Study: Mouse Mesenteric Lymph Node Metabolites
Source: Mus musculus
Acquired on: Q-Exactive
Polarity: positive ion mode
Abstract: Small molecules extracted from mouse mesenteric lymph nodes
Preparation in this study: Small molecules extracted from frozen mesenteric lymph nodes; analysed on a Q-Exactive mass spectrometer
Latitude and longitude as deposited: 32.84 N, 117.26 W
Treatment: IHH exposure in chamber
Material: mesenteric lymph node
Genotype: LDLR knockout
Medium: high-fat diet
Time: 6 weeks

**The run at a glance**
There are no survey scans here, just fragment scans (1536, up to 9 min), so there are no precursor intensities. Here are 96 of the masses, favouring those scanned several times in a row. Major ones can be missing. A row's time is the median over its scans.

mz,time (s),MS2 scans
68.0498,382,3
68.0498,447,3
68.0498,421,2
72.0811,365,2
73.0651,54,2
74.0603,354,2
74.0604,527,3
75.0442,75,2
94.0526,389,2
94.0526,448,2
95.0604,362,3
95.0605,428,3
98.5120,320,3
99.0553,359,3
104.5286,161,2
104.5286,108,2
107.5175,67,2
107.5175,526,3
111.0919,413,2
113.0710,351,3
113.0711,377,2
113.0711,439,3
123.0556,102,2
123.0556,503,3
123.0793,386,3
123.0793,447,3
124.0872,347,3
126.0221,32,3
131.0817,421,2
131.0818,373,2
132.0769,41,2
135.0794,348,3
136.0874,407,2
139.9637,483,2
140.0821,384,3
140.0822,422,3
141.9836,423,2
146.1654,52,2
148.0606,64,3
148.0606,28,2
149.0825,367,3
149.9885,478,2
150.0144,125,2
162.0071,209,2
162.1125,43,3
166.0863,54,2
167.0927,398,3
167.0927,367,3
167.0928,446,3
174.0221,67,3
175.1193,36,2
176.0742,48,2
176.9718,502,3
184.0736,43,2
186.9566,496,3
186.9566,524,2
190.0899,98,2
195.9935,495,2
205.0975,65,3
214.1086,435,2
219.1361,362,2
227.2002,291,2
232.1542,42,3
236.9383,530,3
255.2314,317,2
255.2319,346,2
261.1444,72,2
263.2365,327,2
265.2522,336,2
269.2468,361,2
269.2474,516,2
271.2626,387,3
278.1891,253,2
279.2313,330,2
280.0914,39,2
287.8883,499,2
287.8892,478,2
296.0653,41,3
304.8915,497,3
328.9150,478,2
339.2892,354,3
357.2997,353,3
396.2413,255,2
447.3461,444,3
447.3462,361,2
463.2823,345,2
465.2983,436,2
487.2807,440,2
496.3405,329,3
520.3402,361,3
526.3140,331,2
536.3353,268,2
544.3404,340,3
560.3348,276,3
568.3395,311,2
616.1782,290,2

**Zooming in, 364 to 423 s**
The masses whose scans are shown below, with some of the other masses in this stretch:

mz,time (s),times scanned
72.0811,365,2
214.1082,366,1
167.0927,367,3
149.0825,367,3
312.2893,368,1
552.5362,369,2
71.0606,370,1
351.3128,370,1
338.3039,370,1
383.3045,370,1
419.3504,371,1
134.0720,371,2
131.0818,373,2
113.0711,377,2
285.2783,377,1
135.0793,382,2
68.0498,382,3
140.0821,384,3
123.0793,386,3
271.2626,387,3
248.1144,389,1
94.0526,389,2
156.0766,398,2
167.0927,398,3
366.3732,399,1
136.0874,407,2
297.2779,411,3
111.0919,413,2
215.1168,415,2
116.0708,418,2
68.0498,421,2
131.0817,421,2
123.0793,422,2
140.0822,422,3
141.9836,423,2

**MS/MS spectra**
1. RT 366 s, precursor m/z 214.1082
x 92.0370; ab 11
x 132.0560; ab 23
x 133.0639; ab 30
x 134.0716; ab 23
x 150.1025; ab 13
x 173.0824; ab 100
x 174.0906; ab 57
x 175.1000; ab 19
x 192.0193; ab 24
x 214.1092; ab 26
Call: Tentative composition C11H12N5+. (p = 0.58).
Peak assignments: 214.1092 C11H12N5+ precursor; 174.0906 C9H10N4+•; 173.0824 C9H9N4+ (loss of C2H3N); 134.0716 C7H8N3+ (loss of C4H4N2); 133.0639 C7H7N3+•; 132.0560 C7H6N3+ (loss of C4H6N2); 92.0370 C5H4N2+•

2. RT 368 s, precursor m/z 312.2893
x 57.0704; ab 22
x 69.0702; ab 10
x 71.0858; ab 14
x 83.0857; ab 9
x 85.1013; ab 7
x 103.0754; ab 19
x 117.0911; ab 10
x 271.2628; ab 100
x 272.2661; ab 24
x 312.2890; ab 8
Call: Tentative composition C19H38NO2+. (p = 0.70).
Peak assignments: 312.2890 C19H38NO2+ precursor; 271.2628 C17H35O2+ (loss of C2H3N); 117.0911 C6H13O2+; 103.0754 C5H11O2+; 85.1013 C6H13+; 83.0857 C6H11+; 71.0858 C5H11+; 69.0702 C5H9+; 57.0704 C4H9+

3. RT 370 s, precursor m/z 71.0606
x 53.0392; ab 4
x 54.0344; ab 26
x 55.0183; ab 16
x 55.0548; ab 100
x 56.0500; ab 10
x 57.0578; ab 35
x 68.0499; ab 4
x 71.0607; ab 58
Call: Likely formula C3H6N2 ([M+H]+, ion C3H7N2+).

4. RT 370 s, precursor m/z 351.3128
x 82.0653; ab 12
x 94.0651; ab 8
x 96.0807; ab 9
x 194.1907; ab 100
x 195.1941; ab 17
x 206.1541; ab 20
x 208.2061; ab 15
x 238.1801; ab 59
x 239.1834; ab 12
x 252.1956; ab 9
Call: Fragments with one fitting formula: 96.0807 C6H10N+, 94.0651 C6H8N+, 82.0653 C5H8N+. No confident formula. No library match.

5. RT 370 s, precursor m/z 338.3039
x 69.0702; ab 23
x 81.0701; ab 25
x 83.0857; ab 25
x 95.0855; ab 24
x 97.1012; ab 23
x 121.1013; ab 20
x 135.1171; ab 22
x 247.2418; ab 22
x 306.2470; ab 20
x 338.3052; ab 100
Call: Tentative composition C21H40NO2+. This spectrum alone may not be enough to confirm it. (p = 0.50).
Peak assignments: 338.3052 C21H40NO2+ precursor; 247.2418 C18H31+ (loss of C3H9NO2); 135.1171 C10H15+; 121.1013 C9H13+; 97.1012 C7H13+; 95.0855 C7H11+; 83.0857 C6H11+; 81.0701 C6H9+; 69.0702 C5H9+

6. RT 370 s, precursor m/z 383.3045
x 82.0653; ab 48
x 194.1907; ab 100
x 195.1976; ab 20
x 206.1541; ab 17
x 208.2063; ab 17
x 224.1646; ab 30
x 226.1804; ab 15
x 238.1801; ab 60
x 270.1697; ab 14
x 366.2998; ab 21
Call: Fragments with one fitting formula: 82.0653 C5H8N+. No confident formula. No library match.

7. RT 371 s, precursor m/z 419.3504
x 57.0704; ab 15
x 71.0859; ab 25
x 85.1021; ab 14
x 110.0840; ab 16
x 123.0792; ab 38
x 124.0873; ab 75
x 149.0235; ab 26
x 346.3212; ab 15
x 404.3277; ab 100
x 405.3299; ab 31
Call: Fragments with one fitting formula: 85.1021 C6H13+, 71.0859 C5H11+, 57.0704 C4H9+. No confident formula. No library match.

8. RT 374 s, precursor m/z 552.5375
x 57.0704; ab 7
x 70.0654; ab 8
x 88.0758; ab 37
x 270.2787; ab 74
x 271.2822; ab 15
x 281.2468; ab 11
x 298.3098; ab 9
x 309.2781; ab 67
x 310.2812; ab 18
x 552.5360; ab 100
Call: Tentative composition C35H70NO3+. (p = 0.80).
Peak assignments: 552.5360 C35H70NO3+ precursor; 309.2781 C20H37O2+; 298.3098 C19H40NO+; 281.2468 C18H33O2+; 270.2787 C17H36NO+; 88.0758 C4H10NO+; 70.0654 C4H8N+; 57.0704 C4H9+

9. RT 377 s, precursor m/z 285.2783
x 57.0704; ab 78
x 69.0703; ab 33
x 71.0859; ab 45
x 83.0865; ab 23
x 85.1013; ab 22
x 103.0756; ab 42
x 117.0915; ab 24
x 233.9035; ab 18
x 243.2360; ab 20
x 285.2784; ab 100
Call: Likely stearic acid, CCCCCCCCCCCCCCCCCC(=O)O or a close isomer (C18H36O2, [M+H]+). (p = 0.79). Class: Fatty Acyls.
Peak assignments: 285.2784 C18H37O2+ precursor; 117.0915 C6H13O2+; 103.0756 C5H11O2+; 85.1013 C6H13+; 83.0865 C6H11+; 71.0859 C5H11+; 69.0703 C5H9+; 57.0704 C4H9+
Possible structures for C18H36O2 [M+H]+ (probability): stearic acid, CCCCCCCCCCCCCCCCCC(=O)O, p=49%; ethyl hexadecanoate, CCCCCCCCCCCCCCCC(=O)OCC, p=6%; not listed, p=45%

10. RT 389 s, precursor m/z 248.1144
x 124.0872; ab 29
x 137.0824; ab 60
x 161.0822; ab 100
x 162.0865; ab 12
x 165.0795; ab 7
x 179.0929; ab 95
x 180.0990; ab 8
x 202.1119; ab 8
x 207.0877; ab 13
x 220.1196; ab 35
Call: Tentative composition C11H14N5O2+. (p = 0.61).
Peak assignments: 220.1196 C10H14N5O+ (loss of CO); 207.0877 C9H11N4O2+ (loss of C2H3N); 179.0929 C8H11N4O+ (loss of C3H3NO); 161.0822 C8H9N4+ (loss of C3H5NO2); 137.0824 C6H9N4+; 124.0872 C6H10N3+

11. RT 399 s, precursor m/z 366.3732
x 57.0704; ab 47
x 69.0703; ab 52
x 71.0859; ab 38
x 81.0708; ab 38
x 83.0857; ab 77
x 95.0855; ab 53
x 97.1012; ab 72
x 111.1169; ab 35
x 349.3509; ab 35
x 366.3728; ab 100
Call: Likely formula C24H47NO ([M+H]+, ion C24H48NO+). (p = 0.95).
Peak assignments: 366.3728 C24H48NO+ precursor; 111.1169 C8H15+; 97.1012 C7H13+; 95.0855 C7H11+; 83.0857 C6H11+; 81.0708 C6H9+; 71.0859 C5H11+; 69.0703 C5H9+; 57.0704 C4H9+

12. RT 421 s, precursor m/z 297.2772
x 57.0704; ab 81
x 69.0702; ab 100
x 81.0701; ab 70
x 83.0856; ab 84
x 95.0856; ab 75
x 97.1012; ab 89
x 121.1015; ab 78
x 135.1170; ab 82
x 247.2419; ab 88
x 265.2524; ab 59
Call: Tentatively the lipid FA 18:1 methyl ester (C19H36O2, [M+H]+). (p = 0.64).
Peak assignments: 265.2524 C18H33O+ (loss of CH4O); 247.2419 C18H31+; 135.1170 C10H15+; 121.1015 C9H13+; 97.1012 C7H13+; 95.0856 C7H11+; 83.0856 C6H11+; 81.0701 C6H9+; 69.0702 C5H9+; 57.0704 C4H9+

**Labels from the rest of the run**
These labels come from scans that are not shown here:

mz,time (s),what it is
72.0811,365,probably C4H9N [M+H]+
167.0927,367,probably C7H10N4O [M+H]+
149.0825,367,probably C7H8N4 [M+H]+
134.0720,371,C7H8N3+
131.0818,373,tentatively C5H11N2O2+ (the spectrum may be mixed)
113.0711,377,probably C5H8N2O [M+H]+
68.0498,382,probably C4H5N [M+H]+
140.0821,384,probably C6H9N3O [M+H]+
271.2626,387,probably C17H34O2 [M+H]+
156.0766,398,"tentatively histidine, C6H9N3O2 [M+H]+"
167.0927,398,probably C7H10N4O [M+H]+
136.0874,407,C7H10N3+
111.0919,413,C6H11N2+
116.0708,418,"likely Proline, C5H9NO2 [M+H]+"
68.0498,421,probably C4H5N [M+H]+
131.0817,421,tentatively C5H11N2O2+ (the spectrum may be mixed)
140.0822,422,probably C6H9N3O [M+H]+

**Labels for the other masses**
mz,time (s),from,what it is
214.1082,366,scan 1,tentatively C11H12N5+
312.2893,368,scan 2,tentatively C19H38NO2+
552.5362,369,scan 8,tentatively C35H70NO3+
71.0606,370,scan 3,probably C3H6N2 [M+H]+
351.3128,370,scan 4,no label
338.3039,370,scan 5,tentatively C21H40NO2+
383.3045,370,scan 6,no label
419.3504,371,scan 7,no label
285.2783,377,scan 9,"likely stearic acid or an isomer, C18H36O2 [M+H]+"
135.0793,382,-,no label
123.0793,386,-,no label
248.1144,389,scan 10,tentatively C11H14N5O2+
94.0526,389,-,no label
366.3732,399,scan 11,probably C24H47NO [M+H]+
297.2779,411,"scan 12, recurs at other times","tentatively FA 18:1 methyl ester, C19H36O2 [M+H]+ (perhaps background, or a peak's tail)"
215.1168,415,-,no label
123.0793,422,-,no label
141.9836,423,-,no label